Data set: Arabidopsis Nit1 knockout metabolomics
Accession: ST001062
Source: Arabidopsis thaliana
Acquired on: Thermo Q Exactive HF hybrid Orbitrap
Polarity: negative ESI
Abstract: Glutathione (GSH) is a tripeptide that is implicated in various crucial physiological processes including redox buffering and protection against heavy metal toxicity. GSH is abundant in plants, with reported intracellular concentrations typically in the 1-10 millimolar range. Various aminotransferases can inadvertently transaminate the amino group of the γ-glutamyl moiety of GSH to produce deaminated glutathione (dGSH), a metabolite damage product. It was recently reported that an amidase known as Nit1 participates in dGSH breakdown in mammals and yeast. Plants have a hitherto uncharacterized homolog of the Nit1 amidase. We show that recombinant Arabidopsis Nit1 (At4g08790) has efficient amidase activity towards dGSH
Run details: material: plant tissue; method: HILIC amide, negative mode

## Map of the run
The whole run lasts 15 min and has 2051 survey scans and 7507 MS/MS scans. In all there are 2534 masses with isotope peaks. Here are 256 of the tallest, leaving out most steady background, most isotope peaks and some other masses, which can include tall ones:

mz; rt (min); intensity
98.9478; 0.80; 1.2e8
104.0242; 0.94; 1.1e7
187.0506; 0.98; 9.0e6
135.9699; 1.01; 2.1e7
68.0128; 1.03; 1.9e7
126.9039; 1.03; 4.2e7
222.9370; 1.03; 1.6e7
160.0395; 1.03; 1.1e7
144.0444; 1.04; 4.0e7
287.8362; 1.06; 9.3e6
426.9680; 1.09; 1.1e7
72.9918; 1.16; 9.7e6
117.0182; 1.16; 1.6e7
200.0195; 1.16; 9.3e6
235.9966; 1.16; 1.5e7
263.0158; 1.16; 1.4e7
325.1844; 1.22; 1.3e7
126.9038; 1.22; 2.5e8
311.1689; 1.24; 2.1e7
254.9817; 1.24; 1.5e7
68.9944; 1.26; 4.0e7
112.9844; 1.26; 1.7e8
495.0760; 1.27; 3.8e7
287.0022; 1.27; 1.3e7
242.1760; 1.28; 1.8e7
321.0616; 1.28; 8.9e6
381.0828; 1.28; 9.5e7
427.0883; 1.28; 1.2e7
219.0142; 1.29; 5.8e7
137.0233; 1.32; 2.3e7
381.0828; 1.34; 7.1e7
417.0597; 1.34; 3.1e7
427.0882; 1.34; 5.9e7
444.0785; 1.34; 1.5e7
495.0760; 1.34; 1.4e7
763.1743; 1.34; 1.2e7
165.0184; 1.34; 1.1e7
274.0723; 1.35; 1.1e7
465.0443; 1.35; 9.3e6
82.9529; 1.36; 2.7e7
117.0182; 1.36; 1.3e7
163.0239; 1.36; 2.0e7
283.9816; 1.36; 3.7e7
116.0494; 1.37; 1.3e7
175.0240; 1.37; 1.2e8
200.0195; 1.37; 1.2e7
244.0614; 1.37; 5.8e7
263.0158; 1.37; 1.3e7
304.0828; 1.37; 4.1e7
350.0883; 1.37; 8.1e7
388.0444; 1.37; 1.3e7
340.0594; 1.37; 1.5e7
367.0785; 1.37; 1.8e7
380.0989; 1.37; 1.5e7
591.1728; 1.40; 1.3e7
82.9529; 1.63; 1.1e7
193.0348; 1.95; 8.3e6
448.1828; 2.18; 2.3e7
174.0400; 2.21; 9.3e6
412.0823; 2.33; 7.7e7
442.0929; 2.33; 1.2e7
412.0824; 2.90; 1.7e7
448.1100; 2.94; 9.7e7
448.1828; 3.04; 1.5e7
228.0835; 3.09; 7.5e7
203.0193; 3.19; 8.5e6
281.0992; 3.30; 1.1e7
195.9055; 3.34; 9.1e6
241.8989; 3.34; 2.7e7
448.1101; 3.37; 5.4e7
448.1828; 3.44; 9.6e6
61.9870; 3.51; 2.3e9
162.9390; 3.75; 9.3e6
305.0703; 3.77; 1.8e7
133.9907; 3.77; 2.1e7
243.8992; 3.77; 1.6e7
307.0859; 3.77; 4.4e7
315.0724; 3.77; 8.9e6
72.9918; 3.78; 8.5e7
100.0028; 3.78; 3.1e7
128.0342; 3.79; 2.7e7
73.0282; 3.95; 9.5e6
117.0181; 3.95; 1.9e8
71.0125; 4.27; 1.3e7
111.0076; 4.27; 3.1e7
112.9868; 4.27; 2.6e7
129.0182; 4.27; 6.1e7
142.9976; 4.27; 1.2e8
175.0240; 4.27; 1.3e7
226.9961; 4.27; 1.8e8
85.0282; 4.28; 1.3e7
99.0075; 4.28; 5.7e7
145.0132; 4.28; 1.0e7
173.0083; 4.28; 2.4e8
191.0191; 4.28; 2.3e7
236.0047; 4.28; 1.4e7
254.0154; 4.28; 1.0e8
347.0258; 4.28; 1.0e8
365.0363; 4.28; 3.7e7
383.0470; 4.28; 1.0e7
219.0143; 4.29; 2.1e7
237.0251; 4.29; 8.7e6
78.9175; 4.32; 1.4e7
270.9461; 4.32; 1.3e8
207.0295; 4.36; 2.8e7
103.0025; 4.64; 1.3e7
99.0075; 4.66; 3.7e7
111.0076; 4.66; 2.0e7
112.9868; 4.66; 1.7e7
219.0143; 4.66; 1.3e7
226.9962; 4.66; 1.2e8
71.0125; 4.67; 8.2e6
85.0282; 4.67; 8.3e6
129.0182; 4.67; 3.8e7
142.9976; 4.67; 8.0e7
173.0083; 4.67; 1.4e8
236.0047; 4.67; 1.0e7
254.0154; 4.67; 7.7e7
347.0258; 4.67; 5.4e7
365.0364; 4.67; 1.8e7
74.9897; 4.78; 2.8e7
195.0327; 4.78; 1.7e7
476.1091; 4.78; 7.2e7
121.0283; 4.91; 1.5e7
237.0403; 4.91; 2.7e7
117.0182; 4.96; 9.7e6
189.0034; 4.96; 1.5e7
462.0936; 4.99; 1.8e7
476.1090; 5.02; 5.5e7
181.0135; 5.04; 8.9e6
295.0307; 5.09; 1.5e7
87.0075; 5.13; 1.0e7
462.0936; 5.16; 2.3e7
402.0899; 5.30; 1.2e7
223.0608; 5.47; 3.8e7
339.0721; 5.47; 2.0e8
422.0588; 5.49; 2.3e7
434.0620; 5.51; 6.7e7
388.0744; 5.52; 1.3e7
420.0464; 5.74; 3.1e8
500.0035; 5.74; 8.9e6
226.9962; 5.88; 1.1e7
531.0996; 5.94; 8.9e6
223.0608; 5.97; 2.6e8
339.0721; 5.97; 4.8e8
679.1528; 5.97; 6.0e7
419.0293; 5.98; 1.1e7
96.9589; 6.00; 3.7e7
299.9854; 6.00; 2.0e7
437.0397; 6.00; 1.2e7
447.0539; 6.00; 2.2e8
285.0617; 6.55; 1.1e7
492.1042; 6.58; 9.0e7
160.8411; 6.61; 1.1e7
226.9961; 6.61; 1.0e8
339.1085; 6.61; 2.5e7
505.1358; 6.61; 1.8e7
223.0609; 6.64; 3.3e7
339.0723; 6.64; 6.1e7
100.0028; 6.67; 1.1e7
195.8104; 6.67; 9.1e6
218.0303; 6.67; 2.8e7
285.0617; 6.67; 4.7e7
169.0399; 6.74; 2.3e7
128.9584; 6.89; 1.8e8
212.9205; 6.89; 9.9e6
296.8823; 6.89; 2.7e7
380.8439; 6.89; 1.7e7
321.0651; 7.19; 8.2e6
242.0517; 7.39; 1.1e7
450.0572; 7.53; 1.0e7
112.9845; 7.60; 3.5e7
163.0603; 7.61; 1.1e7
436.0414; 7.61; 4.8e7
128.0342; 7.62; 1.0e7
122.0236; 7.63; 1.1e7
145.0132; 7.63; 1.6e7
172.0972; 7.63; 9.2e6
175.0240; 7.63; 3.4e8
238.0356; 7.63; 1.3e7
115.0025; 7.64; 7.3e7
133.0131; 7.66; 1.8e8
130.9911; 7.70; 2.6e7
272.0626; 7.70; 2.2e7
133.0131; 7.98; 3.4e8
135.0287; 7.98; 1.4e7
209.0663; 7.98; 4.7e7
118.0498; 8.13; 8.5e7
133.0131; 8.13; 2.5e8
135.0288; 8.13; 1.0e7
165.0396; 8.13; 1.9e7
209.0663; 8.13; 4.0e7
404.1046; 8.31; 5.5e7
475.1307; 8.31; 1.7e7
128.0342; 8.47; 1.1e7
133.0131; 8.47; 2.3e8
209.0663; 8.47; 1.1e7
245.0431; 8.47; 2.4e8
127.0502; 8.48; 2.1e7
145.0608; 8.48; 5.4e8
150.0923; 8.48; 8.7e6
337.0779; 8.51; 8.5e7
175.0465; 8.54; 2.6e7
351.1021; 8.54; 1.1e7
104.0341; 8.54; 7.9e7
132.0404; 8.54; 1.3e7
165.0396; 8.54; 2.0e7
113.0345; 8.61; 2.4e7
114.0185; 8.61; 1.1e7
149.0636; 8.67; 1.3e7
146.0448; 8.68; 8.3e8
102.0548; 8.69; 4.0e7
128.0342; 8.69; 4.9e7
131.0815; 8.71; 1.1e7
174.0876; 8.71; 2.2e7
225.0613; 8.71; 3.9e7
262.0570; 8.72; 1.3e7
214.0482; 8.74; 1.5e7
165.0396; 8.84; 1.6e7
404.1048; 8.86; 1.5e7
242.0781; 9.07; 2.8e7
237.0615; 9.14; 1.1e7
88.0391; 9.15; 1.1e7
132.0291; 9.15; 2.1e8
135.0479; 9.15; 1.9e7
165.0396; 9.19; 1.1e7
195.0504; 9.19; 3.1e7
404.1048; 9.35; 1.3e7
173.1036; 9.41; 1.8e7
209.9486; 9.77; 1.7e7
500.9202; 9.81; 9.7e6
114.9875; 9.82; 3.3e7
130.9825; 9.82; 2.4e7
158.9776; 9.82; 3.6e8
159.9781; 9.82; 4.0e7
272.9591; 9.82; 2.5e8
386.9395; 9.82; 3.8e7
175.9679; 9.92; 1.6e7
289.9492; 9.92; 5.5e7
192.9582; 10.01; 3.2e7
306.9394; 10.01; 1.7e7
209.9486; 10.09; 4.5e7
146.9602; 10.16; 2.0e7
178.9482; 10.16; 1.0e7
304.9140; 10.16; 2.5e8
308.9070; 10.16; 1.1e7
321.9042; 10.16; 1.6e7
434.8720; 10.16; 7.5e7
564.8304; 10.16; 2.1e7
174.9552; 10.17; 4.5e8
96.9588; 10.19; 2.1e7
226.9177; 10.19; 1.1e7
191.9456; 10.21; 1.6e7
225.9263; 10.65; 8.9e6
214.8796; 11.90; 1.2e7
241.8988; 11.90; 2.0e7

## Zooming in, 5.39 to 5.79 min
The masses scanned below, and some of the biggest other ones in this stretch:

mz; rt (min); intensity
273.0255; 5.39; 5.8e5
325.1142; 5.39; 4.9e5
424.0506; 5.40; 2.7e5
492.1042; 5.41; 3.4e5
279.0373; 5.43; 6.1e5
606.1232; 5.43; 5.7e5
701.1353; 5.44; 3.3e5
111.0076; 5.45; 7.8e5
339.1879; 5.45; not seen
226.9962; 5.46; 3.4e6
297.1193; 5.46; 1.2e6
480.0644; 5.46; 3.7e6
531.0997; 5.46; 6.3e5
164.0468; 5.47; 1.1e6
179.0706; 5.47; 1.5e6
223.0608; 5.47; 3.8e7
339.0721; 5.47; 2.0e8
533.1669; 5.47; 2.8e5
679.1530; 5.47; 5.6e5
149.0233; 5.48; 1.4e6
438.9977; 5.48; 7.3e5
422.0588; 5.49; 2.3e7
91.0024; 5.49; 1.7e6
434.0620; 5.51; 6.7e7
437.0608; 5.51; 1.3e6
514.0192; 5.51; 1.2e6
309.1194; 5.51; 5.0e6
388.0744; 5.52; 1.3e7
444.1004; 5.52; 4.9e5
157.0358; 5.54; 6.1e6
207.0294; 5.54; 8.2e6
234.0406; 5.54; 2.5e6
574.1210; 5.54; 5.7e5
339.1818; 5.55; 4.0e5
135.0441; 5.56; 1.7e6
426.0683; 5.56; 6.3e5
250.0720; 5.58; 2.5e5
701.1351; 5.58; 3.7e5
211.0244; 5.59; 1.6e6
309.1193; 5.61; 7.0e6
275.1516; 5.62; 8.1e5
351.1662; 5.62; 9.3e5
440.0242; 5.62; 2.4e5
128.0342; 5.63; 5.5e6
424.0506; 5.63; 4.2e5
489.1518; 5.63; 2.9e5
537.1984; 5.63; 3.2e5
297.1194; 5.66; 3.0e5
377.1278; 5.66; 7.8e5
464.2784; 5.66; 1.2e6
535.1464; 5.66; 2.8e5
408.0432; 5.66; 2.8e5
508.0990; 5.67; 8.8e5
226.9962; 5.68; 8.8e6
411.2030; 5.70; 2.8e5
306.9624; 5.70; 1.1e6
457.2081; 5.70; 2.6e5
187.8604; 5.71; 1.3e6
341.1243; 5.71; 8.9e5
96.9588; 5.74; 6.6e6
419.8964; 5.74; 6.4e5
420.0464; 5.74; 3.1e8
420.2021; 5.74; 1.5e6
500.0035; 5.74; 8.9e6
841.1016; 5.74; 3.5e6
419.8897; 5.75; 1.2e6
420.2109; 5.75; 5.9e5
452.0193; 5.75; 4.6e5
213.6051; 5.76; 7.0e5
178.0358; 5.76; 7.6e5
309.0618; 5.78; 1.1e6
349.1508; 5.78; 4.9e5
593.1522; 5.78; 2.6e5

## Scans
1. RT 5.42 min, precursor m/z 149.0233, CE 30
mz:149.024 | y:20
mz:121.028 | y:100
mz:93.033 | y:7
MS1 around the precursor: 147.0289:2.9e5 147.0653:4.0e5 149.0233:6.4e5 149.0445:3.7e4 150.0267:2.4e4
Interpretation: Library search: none. Candidate ion formulas, none certain: C8H5O3- 0.83. The first would be C8H6O3 as [M-H]-. Assuming C8H5O3-: assigned ions: 121.028 C7H5O2-, 93.033 C6H5O-.

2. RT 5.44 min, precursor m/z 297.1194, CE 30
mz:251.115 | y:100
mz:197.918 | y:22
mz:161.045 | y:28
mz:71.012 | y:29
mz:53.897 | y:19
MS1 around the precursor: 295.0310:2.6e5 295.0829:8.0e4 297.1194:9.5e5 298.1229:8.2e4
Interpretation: The ion is C11H21O9-.

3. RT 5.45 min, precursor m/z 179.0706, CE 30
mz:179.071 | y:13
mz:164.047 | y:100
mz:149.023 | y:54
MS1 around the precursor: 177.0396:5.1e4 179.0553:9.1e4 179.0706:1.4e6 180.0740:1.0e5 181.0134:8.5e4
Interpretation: Ion C10H11O3-, likely [M-H]- of C10H12O3; structure open.
Peak assignments:
- 149.023 C8H5O3- loss of C2H6
- 164.047 C9H8O3-•
- 179.071 precursor

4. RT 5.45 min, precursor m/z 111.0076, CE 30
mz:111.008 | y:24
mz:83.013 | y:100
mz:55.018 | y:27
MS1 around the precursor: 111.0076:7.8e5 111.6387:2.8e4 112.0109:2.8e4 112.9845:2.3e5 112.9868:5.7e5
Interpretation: Ion C5H3O3-, likely [M-H]- of C5H4O3; structure open.
Peak assignments:
- 55.018 C3H3O- loss of C2O2
- 83.013 C4H3O2- loss of CO
- 111.008 precursor
Candidates for C5H4O3 [M-H]-, with the chance of each:
- 0.07 3-hydroxy-2H-pyran-2-one, O=c1occcc1O
- 0.04 3-Hydroxy-4H-pyran-4-one, O=c1ccocc1O
- 0.89 none of these

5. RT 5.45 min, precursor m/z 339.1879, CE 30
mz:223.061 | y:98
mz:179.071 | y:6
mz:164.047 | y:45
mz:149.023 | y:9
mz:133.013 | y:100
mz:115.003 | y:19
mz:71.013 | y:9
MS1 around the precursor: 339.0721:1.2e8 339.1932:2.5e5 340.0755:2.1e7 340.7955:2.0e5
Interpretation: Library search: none. No formula scored well. Small ions: 115.003 C4H3O4-, 71.013 C3H3O2-.

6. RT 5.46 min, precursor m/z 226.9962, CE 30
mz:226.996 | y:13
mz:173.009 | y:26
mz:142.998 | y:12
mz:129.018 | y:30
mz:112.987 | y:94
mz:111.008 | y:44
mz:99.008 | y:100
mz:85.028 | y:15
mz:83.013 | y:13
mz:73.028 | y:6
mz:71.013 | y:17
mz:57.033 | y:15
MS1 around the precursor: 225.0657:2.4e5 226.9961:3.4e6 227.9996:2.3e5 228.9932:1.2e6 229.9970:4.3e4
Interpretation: Ion C6H8ClO7-, likely [M-H]- of C6H9ClO7; structure open.
Peak assignments:
- 57.033 C3H5O-
- 71.013 C3H3O2-
- 73.028 C3H5O2-
- 83.013 C4H3O2-
- 85.028 C4H5O2-
- 99.008 C4H3O3-
- 111.008 C5H3O3-
- 112.987 C4HO4-
- 129.018 C5H5O4- loss of CH3ClO3
- 142.998 C5H3O5-
- 173.009 C6H5O6-
- 226.996 precursor
Candidates, with the chance of each:
- 0.08 O=C1OC(C(O)CO)C2(O)OC12O as [M+Cl]-
- 0.07 5-[(1S)-1,2-dihydroxyethyl]-4-hydroperoxyoxolane-2,3-dione, O=C1OC(C(O)CO)C(OO)C1=O as [M+Cl]-
- 0.06 5-[(1S)-1,2-dihydroxyethyl]-3,3-dihydroxyoxolane-2,4-dione, O=C1OC(C(O)CO)C(=O)C1(O)O as [M+Cl]-
- 0.04 O=C(O)C(O)C(O)C(Cl)C(O)C(=O)O as [M-H]- (in silico)
- 0.75 none of these

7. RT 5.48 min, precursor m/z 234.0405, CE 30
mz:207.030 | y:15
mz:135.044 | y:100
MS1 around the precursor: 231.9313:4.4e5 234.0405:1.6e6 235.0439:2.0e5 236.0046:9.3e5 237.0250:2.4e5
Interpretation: Best ion formula, uncertain: C11H8NO5-.
Peak assignments:
- 135.044 C8H7O2- loss of C3HNO3

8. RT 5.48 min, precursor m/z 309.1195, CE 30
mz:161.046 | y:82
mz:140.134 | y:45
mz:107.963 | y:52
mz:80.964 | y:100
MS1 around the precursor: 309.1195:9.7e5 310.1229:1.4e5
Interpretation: Best ion formula, uncertain: C12H21O9-. A better scan would help confirm this. Some main peaks are unassigned, so the spectrum may be mixed.

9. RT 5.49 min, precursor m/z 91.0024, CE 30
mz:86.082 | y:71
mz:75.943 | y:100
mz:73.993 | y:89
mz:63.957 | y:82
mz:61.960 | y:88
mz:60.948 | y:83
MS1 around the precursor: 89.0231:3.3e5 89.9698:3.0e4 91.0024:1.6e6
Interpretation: Likely inorganic or metal-containing ion.

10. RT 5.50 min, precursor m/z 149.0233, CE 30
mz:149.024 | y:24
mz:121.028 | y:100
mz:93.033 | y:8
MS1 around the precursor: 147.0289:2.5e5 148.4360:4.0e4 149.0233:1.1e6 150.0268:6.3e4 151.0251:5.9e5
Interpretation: Comes out with scan 3, whose fragments include this mass, so it may be a piece broken off in the ion source. Going by this scan only: Best ion formula, uncertain: C8H5O3-.
Peak assignments:
- 93.033 C6H5O- loss of C2O2
- 121.028 C7H5O2- loss of CO
- 149.024 precursor

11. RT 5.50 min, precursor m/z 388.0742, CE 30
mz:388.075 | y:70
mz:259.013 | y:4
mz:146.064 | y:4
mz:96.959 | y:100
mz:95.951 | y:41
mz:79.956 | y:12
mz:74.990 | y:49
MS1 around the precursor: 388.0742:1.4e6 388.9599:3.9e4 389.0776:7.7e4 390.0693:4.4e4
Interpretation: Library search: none. Candidate ion formulas, none certain: C12H22NO9S2- 0.42.

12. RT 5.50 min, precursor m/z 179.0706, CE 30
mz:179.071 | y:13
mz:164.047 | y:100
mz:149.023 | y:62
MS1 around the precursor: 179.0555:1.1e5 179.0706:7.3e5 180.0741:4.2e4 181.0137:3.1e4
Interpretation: Ion C10H11O3-, likely [M-H]- of C10H12O3; structure open.
Peak assignments:
- 149.023 C8H5O3- loss of C2H6
- 164.047 C9H8O3-•
- 179.071 precursor

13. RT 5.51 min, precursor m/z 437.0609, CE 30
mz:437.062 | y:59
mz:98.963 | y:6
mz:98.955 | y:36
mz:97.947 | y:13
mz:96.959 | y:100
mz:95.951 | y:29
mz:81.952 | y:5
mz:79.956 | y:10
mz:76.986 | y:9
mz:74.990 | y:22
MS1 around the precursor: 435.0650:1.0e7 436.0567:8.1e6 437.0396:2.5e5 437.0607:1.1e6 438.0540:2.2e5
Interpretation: Likely inorganic or metal-containing ion.

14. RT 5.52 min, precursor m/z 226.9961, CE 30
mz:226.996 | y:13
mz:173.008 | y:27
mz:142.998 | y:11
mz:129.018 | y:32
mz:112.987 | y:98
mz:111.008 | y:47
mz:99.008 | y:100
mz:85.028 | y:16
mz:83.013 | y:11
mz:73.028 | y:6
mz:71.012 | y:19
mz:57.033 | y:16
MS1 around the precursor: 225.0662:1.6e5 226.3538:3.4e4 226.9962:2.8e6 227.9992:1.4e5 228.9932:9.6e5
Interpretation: Ion C6H8ClO7-, likely [M-H]- of C6H9ClO7; structure open.
Peak assignments:
- 57.033 C3H5O-
- 71.012 C3H3O2-
- 73.028 C3H5O2-
- 83.013 C4H3O2-
- 85.028 C4H5O2-
- 99.008 C4H3O3-
- 111.008 C5H3O3-
- 112.987 C4HO4-
- 129.018 C5H5O4- loss of CH3ClO3
- 142.998 C5H3O5-
- 173.008 C6H5O6-
- 226.996 precursor
Candidates, with the chance of each:
- 0.08 O=C1OC(C(O)CO)C2(O)OC12O as [M+Cl]-
- 0.07 5-[(1S)-1,2-dihydroxyethyl]-4-hydroperoxyoxolane-2,3-dione, O=C1OC(C(O)CO)C(OO)C1=O as [M+Cl]-
- 0.06 5-[(1S)-1,2-dihydroxyethyl]-3,3-dihydroxyoxolane-2,4-dione, O=C1OC(C(O)CO)C(=O)C1(O)O as [M+Cl]-
- 0.04 O=C(O)C(O)C(O)C(Cl)C(O)C(=O)O as [M-H]- (in silico)
- 0.75 none of these

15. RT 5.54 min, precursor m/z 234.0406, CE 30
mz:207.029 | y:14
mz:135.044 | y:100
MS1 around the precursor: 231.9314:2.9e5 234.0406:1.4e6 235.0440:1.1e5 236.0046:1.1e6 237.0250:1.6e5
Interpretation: Best ion formula, uncertain: C11H8NO5-.
Peak assignments:
- 135.044 C8H7O2- loss of C3HNO3
- 207.029 C10H7O5- loss of HCN

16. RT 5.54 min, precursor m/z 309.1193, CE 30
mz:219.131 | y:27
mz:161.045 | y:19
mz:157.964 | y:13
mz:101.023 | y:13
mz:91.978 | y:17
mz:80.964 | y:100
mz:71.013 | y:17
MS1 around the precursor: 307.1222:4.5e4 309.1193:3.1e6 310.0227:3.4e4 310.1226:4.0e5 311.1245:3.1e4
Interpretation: Best ion formula, uncertain: C12H21O9-. A better scan would help confirm this. Some main peaks are unassigned, so the spectrum may be mixed.

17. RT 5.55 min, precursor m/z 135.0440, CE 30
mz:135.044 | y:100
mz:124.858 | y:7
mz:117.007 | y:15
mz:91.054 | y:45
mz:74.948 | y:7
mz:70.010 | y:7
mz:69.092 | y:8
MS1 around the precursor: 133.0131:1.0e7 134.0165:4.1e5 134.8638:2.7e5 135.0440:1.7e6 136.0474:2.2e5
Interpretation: Comes out with scan 7, which has this ion among its fragments, so it may be a piece broken off in the ion source. Without that clue: Best ion formula, uncertain: C8H7O2-. May be an in-source fragment.
Peak assignments:
- 91.054 C7H7- loss of CO2
- 135.044 precursor

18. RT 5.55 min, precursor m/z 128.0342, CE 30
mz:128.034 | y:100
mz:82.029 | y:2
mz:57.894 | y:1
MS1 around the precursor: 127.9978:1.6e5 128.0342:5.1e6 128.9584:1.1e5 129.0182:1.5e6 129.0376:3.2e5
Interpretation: The ion is C5H6NO3-.
Peak assignments:
- 82.029 C4H4NO- loss of CH2O2
- 128.034 precursor

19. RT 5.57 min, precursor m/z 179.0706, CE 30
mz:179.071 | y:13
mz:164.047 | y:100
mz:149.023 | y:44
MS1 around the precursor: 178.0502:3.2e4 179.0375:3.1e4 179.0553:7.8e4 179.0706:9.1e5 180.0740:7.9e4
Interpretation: Ion C10H11O3-, likely [M-H]- of C10H12O3; structure open.
Peak assignments:
- 149.023 C8H5O3- loss of C2H6
- 164.047 C9H8O3-•
- 179.071 precursor

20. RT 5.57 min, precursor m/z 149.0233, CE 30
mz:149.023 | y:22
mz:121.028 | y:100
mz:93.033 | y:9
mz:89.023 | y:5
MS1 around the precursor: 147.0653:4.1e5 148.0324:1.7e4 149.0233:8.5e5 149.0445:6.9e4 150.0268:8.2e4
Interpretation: Appears at about the same time as scan 3, which has this ion among its fragments, so it may be a piece formed before the scan. From this scan alone: Best ion formula, uncertain: C8H5O3-.
Peak assignments:
- 93.033 C6H5O- loss of C2O2
- 121.028 C7H5O2- loss of CO
- 149.023 precursor

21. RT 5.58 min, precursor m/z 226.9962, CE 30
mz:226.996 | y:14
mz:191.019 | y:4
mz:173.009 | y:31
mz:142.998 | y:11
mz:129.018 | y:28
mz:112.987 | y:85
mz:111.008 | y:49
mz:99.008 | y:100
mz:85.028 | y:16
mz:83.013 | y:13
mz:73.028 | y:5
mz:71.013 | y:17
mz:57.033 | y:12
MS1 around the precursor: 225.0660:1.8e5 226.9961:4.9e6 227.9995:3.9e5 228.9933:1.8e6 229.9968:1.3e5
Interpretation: Ion C6H8ClO7-, likely [M-H]- of C6H9ClO7; structure open.
Peak assignments:
- 57.033 C3H5O-
- 71.013 C3H3O2-
- 73.028 C3H5O2-
- 83.013 C4H3O2-
- 85.028 C4H5O2-
- 99.008 C4H3O3-
- 111.008 C5H3O3-
- 112.987 C4HO4-
- 129.018 C5H5O4- loss of CH3ClO3
- 142.998 C5H3O5-
- 173.009 C6H5O6-
- 191.019 C6H7O7- loss of HCl
- 226.996 precursor
Candidates, with the chance of each:
- 0.08 O=C1OC(C(O)CO)C2(O)OC12O as [M+Cl]-
- 0.07 5-[(1S)-1,2-dihydroxyethyl]-4-hydroperoxyoxolane-2,3-dione, O=C1OC(C(O)CO)C(OO)C1=O as [M+Cl]-
- 0.06 5-[(1S)-1,2-dihydroxyethyl]-3,3-dihydroxyoxolane-2,4-dione, O=C1OC(C(O)CO)C(=O)C1(O)O as [M+Cl]-
- 0.04 O=C(O)C(O)C(O)C(Cl)C(O)C(=O)O as [M-H]- (in silico)
- 0.75 none of these

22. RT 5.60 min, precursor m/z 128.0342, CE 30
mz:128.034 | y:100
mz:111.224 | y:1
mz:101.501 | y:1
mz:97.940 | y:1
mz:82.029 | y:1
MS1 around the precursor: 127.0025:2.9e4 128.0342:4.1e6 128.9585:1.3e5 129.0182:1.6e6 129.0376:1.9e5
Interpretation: Best ion formula, uncertain: C5H6NO3-. A better scan would help confirm this.

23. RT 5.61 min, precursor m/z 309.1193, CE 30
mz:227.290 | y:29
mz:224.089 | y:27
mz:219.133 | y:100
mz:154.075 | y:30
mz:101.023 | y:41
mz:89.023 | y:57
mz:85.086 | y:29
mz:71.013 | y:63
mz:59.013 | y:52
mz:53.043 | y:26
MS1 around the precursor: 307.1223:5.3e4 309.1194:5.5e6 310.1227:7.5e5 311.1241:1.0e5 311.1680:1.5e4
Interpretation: Best ion formula, uncertain: C12H21O9-.
Peak assignments:
- 59.013 C2H3O2-
- 71.013 C3H3O2-
- 89.023 C3H5O3-
- 101.023 C4H5O3-
Candidates, with the chance of each:
- 0.26 CC1OC(OC2C(O)C(O)OC(CO)C2O)C(O)CC1O as [M-H]-
- 0.07 COC1C(O)OC(COC2OC(CO)C(O)C2O)C1OC as [M-H]-
- 0.05 CC(=CCOC1OC(CO)C(O)C(O)C1O)CO as [M+HCOO]-
- 0.62 none of these

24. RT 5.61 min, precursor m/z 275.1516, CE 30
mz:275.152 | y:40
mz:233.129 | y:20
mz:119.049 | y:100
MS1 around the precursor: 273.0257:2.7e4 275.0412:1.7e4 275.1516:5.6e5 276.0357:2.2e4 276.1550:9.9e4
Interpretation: Likely Coumaroyl agmatine, NC(N)=NCCCCNC(=O)C=Cc1ccc(O)cc1 (C14H20N4O2, [M-H]-).
Peak assignments:
- 119.049 C8H7O- (*C=Cc1ccc(O)cc1)
- 233.129 C13H17N2O2- loss of CH2N2
- 275.152 precursor
Candidates for C14H20N4O2 [M-H]-, with the chance of each:
- 0.76 Coumaroyl agmatine, NC(N)=NCCCCNC(=O)C=Cc1ccc(O)cc1
- 0.24 none of these

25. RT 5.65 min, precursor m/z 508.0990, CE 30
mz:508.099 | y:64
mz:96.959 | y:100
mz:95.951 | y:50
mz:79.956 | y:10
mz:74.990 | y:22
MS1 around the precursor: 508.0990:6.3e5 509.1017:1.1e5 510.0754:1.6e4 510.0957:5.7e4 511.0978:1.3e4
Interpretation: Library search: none. No formula scored well.

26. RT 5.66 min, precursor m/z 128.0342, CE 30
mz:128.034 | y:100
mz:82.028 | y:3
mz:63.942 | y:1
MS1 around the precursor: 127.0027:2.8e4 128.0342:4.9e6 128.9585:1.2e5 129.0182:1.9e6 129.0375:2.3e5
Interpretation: The ion is C5H6NO3-. A better scan would help confirm this.
Peak assignments:
- 82.028 C4H4NO- loss of CH2O2
- 128.034 precursor

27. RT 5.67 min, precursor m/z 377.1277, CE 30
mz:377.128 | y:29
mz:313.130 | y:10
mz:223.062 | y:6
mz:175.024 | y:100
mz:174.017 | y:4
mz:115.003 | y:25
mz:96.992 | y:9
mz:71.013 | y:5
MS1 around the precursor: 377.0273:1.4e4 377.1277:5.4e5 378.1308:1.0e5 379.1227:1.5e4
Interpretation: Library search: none. Candidate ion formulas, none certain: C16H25O8S- 0.80. The first would be C16H26O8S as [M-H]-. Assuming C16H25O8S-: fragments: 223.062 C8H15O5S-, 175.024 C6H7O6-, 115.003 C4H3O4-, 96.992 C4HO3-, 71.013 C3H3O2-.

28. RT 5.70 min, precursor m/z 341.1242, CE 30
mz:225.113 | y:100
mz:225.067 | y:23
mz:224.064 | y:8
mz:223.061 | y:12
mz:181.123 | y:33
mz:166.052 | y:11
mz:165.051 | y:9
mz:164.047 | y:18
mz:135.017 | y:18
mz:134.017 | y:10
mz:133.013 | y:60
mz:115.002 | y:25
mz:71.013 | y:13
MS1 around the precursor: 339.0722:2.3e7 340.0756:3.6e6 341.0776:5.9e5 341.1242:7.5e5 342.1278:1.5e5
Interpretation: Ion C16H21O8-, likely [M-H]- of C16H22O8; structure open.

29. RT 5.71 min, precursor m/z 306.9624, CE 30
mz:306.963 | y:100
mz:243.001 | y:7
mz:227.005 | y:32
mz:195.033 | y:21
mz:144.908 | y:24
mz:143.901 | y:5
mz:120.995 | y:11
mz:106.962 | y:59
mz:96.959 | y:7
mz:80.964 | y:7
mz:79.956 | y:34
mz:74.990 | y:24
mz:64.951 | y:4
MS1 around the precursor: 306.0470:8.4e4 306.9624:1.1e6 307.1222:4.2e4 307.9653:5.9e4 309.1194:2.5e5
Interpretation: Likely magnesium adduct ion: MgC10H4N2O6Cl-.

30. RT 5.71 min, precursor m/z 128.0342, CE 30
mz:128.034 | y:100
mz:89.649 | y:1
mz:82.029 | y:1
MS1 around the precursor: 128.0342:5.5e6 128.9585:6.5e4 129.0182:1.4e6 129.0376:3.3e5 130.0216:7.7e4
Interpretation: The ion is C5H6NO3-. A better scan would help confirm this.
Peak assignments:
- 82.029 C4H4NO- loss of CH2O2
- 128.034 precursor

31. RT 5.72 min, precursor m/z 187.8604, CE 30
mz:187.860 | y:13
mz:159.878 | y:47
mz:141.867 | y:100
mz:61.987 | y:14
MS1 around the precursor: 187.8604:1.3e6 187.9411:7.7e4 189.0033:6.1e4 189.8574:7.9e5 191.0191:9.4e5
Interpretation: Likely inorganic or metal-containing ion.

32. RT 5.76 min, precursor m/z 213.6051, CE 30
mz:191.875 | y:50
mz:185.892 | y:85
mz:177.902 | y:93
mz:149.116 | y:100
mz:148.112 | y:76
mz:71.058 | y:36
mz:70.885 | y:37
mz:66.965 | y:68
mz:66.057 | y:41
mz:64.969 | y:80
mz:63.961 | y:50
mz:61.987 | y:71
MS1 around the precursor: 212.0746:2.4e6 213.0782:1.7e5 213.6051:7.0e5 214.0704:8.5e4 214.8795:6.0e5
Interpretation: Likely inorganic or metal-containing ion.

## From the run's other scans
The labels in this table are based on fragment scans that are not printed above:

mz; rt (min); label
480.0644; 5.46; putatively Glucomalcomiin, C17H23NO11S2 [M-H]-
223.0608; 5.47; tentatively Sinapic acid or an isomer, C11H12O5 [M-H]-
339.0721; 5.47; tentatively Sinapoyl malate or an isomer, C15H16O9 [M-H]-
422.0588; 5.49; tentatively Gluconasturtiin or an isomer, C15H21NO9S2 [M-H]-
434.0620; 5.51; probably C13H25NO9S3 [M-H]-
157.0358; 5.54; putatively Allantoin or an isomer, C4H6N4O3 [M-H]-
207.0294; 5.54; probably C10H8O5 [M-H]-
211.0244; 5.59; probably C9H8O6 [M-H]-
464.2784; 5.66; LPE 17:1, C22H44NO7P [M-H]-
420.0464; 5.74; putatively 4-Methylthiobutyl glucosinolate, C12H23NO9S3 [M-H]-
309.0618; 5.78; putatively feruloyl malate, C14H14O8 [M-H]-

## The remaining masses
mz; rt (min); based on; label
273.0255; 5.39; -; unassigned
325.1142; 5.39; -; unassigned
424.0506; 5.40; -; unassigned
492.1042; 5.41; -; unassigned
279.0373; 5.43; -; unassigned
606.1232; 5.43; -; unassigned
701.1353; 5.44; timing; probably [2M+Na-2H]- of the molecule that gives 339.0721 (tentatively Sinapoyl malate or an isomer)
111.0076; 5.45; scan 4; probably C5H4O3 [M-H]-
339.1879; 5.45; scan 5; unassigned
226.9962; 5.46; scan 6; probably C6H9ClO7 [M-H]-
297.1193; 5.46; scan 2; probably C11H21O9-
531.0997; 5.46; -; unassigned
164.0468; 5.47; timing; probably an in-source fragment of the molecule that gives 179.0706 (C10H12O3)
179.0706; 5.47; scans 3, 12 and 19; probably C10H12O3 [M-H]-
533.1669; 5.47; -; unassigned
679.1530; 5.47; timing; probably [2M-H]- of the molecule that gives 339.0721 (tentatively Sinapoyl malate or an isomer)
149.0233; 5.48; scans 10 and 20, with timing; C8H5O3-, probably an in-source fragment of the molecule that gives 179.0706 (C10H12O3)
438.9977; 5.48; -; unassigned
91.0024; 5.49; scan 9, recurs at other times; probably an inorganic or metal-containing ion (perhaps background, or a peak's tail)
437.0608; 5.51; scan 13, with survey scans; probably an isotope peak of 434.0620
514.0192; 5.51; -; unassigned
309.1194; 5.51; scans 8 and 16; tentatively C12H21O9- (the spectrum may be mixed)
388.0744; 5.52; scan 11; unassigned
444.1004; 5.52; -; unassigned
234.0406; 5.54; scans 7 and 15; tentatively C11H8NO5-
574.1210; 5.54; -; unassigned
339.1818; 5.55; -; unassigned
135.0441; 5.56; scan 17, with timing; C8H7O2-, probably an in-source fragment of the molecule that gives 234.0406 (tentatively C11H8NO5-)
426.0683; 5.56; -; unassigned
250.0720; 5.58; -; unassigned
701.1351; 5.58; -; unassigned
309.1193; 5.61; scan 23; tentatively C12H21O9-
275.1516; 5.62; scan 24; likely Coumaroyl agmatine, C14H20N4O2 [M-H]-
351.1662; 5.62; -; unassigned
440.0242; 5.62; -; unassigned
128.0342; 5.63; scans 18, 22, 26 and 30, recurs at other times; C5H6NO3- (perhaps background, or a peak's tail)
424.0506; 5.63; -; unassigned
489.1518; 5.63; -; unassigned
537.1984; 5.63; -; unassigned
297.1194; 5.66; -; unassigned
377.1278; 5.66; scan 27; unassigned
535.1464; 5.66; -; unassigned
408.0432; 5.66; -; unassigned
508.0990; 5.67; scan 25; unassigned
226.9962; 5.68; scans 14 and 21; probably C6H9ClO7 [M-H]-
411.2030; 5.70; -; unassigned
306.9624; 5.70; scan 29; probably a magnesium adduct ion
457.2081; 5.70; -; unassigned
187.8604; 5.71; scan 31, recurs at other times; probably an inorganic or metal-containing ion (perhaps background, or a peak's tail)
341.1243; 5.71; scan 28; probably C16H22O8 [M-H]-
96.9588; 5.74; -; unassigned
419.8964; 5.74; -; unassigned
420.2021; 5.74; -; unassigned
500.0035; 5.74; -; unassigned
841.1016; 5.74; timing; probably [2M-H]- of the molecule that gives 420.0464 (putatively 4-Methylthiobutyl glucosinolate)
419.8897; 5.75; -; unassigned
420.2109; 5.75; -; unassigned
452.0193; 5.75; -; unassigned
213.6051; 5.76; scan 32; probably an inorganic or metal-containing ion
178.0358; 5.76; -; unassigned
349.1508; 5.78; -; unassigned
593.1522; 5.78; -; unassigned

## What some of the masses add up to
- At 5.47 min, 3 masses probably come from one molecule, tentatively Sinapoyl malate or an isomer (C15H16O9): 339.0721 [M-H]-, 679.1530 [2M-H]- and 701.1353 [2M+Na-2H]-.
- At 5.47 min, 3 masses probably come from one molecule, C10H12O3: 179.0706 [M-H]-, 149.0233 fragment and 164.0468 fragment.
- At 5.74 min, 2 masses probably come from one molecule, putatively 4-Methylthiobutyl glucosinolate (C12H23NO9S3): 420.0464 [M-H]- and 841.1016 [2M-H]-.